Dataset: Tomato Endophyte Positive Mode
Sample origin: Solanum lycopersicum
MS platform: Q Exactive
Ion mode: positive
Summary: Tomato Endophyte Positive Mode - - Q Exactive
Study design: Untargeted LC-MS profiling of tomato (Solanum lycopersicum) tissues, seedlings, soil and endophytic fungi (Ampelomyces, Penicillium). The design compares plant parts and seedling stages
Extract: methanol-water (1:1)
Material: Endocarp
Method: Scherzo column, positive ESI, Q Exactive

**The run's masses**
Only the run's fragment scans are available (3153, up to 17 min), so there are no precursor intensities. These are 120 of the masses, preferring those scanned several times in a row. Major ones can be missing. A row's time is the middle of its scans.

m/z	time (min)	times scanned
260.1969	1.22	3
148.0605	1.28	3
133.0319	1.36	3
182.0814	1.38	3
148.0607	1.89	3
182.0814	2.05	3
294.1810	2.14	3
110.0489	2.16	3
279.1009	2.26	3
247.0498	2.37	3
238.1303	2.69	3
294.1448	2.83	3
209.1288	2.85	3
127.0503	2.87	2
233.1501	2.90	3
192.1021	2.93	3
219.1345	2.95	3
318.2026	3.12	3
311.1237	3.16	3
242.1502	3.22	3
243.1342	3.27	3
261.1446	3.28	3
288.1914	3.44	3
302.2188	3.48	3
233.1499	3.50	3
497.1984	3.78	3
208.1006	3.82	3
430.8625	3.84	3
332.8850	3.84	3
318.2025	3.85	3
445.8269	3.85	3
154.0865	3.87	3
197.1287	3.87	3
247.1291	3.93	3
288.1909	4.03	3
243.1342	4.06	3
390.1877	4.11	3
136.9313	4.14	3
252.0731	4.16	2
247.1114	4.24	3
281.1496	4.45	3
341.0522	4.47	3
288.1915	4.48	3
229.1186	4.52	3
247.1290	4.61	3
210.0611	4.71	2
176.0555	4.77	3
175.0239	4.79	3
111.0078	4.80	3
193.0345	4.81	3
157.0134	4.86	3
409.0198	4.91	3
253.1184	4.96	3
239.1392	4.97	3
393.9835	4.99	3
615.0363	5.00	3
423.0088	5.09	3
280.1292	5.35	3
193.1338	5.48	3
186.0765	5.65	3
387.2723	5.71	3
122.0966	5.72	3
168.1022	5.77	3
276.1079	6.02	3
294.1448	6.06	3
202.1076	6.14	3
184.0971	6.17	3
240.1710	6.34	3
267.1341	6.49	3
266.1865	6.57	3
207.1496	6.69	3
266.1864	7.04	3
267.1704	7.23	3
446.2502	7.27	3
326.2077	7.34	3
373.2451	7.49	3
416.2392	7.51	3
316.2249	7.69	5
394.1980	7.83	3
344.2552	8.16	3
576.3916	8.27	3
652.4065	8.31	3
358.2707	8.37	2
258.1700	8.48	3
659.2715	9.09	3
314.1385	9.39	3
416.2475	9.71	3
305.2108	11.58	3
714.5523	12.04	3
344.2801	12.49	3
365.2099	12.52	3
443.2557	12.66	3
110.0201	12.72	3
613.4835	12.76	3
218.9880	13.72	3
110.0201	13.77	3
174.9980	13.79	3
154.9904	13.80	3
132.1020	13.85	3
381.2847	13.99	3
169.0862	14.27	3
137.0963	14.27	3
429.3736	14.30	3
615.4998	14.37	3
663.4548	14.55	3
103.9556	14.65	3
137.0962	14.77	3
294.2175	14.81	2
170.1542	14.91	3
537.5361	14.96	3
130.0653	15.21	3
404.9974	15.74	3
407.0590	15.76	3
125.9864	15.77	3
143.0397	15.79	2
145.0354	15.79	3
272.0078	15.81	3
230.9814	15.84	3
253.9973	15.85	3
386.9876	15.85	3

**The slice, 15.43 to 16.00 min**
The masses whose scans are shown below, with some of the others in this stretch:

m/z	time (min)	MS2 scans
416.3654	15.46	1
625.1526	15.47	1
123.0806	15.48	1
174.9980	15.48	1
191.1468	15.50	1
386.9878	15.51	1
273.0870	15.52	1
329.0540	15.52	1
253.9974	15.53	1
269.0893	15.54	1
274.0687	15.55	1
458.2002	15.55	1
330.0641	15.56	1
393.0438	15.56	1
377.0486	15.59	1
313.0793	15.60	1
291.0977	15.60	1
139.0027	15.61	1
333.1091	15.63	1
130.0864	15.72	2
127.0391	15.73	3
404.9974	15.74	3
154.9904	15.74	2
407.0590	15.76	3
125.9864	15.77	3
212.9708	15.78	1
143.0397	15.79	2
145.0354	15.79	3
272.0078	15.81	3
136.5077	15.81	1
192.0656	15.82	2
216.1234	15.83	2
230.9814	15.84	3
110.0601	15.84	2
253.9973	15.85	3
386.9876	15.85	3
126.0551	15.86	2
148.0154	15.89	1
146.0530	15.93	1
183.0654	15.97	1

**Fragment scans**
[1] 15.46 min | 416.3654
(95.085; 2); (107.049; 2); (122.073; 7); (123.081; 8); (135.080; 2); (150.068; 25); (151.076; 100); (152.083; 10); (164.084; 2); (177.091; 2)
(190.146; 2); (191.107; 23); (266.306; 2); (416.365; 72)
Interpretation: Candidate ion formulas, none certain: C24H51NO2P+ 0.44. Fragments with one fitting formula: 123.081 C8H11O+.

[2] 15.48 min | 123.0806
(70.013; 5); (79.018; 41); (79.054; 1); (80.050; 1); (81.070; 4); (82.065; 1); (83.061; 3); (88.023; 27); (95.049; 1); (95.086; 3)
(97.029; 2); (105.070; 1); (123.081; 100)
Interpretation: Likely formula C8H10O ([M+H]+, ion C8H11O+). Estimated probability 0.96.
Peak assignments: 79.018 C5H3O+ (loss of C3H8); 81.070 C6H9+ (loss of C2H2O); 95.086 C7H11+ (loss of CO); 123.081 C8H11O+ precursor

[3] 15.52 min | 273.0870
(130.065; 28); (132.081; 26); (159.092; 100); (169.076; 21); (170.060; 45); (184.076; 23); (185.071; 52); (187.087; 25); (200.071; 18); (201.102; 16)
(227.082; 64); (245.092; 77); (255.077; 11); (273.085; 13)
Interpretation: Composition C14H13N2O4+; not identified further. Estimated probability 0.96. Class: Carboxylic acids and derivatives.
Peak assignments: 130.065 C9H8N+; 132.081 C9H10N+; 159.092 C10H11N2+; 169.076 C11H9N2+; 170.060 C11H8NO+; 184.076 C12H10NO+ (loss of C2H3NO3); 185.071 C11H9N2O+ (loss of C3H4O3); 187.087 C11H11N2O+ (loss of C3H2O3); 200.071 C12H10NO2+ (loss of C2H3NO2); 201.102 C12H13N2O+ (loss of C2O3); 227.082 C13H11N2O2+ (loss of CH2O2); 245.092 C13H13N2O3+ (loss of CO); 255.077 C14H11N2O3+ (loss of H2O); 273.085 C14H13N2O4+ precursor

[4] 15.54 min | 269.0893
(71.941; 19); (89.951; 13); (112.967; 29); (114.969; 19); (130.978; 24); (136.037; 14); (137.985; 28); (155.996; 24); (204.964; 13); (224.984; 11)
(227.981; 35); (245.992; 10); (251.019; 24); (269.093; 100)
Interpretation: No confident match or formula.

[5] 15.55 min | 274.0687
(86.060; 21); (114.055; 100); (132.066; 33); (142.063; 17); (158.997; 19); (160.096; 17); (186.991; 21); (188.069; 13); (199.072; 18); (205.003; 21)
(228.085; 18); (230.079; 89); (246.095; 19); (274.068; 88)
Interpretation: Best ion formula, uncertain: C12H13NNaO5+. This ion alone may not settle the call. Estimated probability 0.53.
Peak assignments: 86.060 C4H8NO+; 114.055 C5H8NO2+; 132.066 C5H10NO3+; 142.063 C8H9NNa+; 188.069 C9H11NNaO2+ (loss of C3H2O3); 230.079 C11H13NNaO3+ (loss of CO2); 274.068 C12H13NNaO5+ precursor

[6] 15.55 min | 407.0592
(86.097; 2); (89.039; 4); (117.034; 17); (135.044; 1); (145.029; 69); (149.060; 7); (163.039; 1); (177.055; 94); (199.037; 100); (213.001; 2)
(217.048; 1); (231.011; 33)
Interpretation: Likely formula C16H16O11 ([M+Na]+, ion C16H16NaO11+). Estimated probability 0.98.
Chance of each structure for C16H16O11 [M+Na]+: 2-Feruloylhydroxycitric acid, COc1cc(C=CC(=O)OC(C(=O)O)C(O)(CC(=O)O)C(=O)O)ccc1O, p=0.45; not listed, p=0.55
Peak assignments: 89.039 C7H5+; 117.034 C8H5O+; 145.029 C9H5O2+; 149.060 C9H9O2+; 177.055 C10H9O3+; 199.037 C10H8NaO3+; 231.011 C6H8NaO8+

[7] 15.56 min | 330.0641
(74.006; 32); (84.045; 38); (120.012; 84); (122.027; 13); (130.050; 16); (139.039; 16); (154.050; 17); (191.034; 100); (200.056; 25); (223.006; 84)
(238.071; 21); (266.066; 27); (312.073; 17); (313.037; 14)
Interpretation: Best ion formula, uncertain: C13H16NO7S+. Estimated probability 0.55.
Peak assignments: 74.006 C2H4NS+; 84.045 C4H6NO+; 120.012 C3H6NO2S+; 122.027 C3H8NO2S+; 130.050 C5H8NO3+; 139.039 C7H7O3+; 154.050 C7H8NO3+; 191.034 C10H7O4+; 200.056 C8H10NO5+; 223.006 C10H7O4S+; 238.071 C11H12NO5+ (loss of C2H4O2S); 266.066 C12H12NO6+ (loss of CH4OS); 313.037 C13H13O7S+ (loss of NH3)

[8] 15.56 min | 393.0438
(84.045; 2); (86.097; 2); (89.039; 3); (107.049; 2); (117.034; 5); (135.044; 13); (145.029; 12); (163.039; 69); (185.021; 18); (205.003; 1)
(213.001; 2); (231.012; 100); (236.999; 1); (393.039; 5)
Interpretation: Likely formula C15H14O11 ([M+Na]+, ion C15H14NaO11+). Estimated probability 0.96.
Peak assignments: 117.034 C8H5O+; 135.044 C8H7O2+; 145.029 C9H5O2+; 163.039 C9H7O3+; 185.021 C9H6NaO3+; 231.012 C6H8NaO8+; 393.039 C15H14NaO11+ precursor

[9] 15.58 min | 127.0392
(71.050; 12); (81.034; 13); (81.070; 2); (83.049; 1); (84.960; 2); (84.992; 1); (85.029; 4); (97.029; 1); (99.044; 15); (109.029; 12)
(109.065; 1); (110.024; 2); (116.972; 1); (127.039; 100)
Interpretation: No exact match. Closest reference: patulin, O=C1C=C2C(=CCOC2O)O1 ([M+H]+ 155.0339), shifted by -27.9949 (-CO). That gives C6H6O3 ([M+H]+). The scaffold is a hypothesis.
Peak assignments: 71.050 C4H7O+ (loss of C2O2); 81.034 C5H5O+ (loss of CH2O2); 83.049 C5H7O+ (loss of CO2); 85.029 C4H5O2+ (loss of C2H2O); 99.044 C5H7O2+ (loss of CO); 109.029 C6H5O2+ (loss of H2O); 127.039 C6H7O3+ precursor

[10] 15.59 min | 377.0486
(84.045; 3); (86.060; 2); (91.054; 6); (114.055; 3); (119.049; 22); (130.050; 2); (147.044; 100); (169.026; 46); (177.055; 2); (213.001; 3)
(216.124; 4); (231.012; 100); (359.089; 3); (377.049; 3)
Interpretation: Tentatively O=C(O)CC(O)(C(=O)O)C(OC(=O)C=Cc1ccc(O)cc1)C(=O)O (C15H14O10, [M+Na]+). Estimated probability 0.60.
Chance of each structure for C15H14O10 [M+Na]+: O=C(O)CC(O)(C(=O)O)C(OC(=O)C=Cc1ccc(O)cc1)C(=O)O, p=0.60; not listed, p=0.40
Peak assignments: 91.054 C7H7+; 119.049 C8H7O+; 147.044 C9H7O2+; 169.026 C9H6NaO2+; 231.012 C6H8NaO8+; 377.049 C15H14NaO10+ precursor

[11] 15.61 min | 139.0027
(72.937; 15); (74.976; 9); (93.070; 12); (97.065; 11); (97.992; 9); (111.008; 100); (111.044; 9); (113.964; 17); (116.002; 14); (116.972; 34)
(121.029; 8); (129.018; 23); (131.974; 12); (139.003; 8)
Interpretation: Composition C6H3O4+; not identified further. Much of the strong signal is not assigned to this ion.

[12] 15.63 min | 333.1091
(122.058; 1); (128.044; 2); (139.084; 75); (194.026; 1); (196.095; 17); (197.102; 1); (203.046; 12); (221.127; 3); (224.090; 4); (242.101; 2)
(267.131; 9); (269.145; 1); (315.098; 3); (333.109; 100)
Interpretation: Likely formula C11H22N2O6S ([M+Na]+, ion C11H22N2NaO6S+). Estimated probability 0.89. Class: Carboxylic acids and derivatives.
Chance of each structure for C11H22N2O6S [M+Na]+: CC(C)(CO)C(O)C(=O)NCCC(=O)NCCS(=O)O (in silico), p=0.22; not listed, p=0.78
Peak assignments: 139.084 C5H12N2NaO+; 196.095 C8H15NNaO3+; 203.046 C5H12N2NaO3S+; 221.127 C10H18N2NaO2+; 224.090 C9H15NNaO4+; 267.131 C11H20N2NaO4+ (loss of H2O2S); 333.109 C11H22N2NaO6S+ precursor

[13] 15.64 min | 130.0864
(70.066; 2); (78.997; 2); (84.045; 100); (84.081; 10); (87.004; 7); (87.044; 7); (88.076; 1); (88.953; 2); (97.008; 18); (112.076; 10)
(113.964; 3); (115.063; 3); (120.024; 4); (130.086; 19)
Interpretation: Composition C6H12NO2+; not identified further. Estimated probability 1.00.
Peak assignments: 84.045 C4H6NO+ (loss of C2H6O); 84.081 C5H10N+ (loss of CH2O2); 87.044 C4H7O2+ (loss of C2H5N); 112.076 C6H10NO+ (loss of H2O); 130.086 C6H12NO2+ precursor

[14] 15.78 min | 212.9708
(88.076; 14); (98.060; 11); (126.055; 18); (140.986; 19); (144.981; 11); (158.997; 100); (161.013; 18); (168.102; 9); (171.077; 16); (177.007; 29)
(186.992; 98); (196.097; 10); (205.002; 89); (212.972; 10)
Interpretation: Reads as metal adduct ion. Estimated probability 0.74.

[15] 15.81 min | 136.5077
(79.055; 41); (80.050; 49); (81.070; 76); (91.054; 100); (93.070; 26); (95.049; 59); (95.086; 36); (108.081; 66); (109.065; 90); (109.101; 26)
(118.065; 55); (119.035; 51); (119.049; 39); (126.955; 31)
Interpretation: No confident match or formula.

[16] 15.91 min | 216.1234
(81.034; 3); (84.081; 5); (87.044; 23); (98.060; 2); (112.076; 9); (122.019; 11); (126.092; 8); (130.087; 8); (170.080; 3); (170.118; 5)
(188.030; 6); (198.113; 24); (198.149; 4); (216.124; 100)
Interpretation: Likely formula C10H17NO4 ([M+H]+, ion C10H18NO4+). Estimated probability 0.84.
Peak assignments: 81.034 C5H5O+; 84.081 C5H10N+; 87.044 C4H7O2+; 98.060 C5H8NO+; 112.076 C6H10NO+; 126.092 C7H12NO+ (loss of C3H6O3); 130.087 C6H12NO2+ (loss of C4H6O2); 170.118 C9H16NO2+ (loss of CH2O2); 198.113 C10H16NO3+ (loss of H2O); 216.124 C10H18NO4+ precursor

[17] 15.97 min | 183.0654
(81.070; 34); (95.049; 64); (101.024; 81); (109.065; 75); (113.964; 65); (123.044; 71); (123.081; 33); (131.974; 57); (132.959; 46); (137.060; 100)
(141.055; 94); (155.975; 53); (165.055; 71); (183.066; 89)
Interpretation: Composition C9H11O4+; not identified further. Estimated probability 1.00.
Peak assignments: 81.070 C6H9+; 95.049 C6H7O+ (loss of C3H4O3); 101.024 C4H5O3+ (loss of C5H6O); 109.065 C7H9O+ (loss of C2H2O3); 123.044 C7H7O2+ (loss of C2H4O2); 137.060 C8H9O2+ (loss of CH2O2); 141.055 C7H9O3+ (loss of C2H2O); 165.055 C9H9O3+ (loss of H2O); 183.066 C9H11O4+ precursor

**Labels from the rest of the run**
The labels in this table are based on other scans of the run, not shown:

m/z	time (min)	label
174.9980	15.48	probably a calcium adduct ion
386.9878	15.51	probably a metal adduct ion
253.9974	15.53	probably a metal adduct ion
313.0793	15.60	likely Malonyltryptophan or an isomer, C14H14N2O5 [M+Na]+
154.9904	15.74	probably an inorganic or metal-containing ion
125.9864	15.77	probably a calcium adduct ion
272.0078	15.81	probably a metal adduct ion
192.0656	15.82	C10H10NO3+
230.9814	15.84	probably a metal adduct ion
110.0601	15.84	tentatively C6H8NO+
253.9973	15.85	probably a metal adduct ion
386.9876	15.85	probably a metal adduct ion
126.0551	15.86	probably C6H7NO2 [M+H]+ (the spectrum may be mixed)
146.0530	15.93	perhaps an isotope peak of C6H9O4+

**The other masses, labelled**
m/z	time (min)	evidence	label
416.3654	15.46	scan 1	unlabelled
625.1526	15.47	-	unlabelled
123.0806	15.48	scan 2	probably C8H10O [M+H]+
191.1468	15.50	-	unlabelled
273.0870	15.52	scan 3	C14H13N2O4+
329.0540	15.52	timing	probably [M+K]+ of the molecule that gives 313.0793 (likely Malonyltryptophan or an isomer)
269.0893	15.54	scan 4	unlabelled
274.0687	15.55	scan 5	tentatively C12H13NNaO5+
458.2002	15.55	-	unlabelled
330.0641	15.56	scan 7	tentatively C13H16NO7S+
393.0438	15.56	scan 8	probably C15H14O11 [M+Na]+
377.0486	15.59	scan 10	tentatively O=C(O)CC(O)(C(=O)O)C(OC(=O)C=Cc1ccc(O)cc1)C(=O)O, C15H14O10 [M+Na]+
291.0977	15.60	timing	probably [M+H]+ of the molecule that gives 313.0793 (likely Malonyltryptophan or an isomer)
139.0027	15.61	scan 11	probably C6H3O4+ (the spectrum may be mixed)
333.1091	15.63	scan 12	probably C11H22N2O6S [M+Na]+
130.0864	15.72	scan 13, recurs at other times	C6H12NO2+ (perhaps background, or a peak's tail)
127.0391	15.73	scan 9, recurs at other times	probably C6H6O3 [M+H]+ (perhaps background, or a peak's tail)
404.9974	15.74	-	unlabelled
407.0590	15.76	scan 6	probably C16H16O11 [M+Na]+
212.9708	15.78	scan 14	probably a metal adduct ion
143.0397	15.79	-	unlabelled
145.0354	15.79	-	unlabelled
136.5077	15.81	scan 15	unlabelled
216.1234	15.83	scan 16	probably C10H17NO4 [M+H]+
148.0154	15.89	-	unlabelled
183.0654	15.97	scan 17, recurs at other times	C9H11O4+ (perhaps background, or a peak's tail)

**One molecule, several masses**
- At 15.60 min, 3 masses probably come from one molecule, likely Malonyltryptophan or an isomer (C14H14N2O5): 313.0793 [M+Na]+, 291.0977 [M+H]+ and 329.0540 [M+K]+.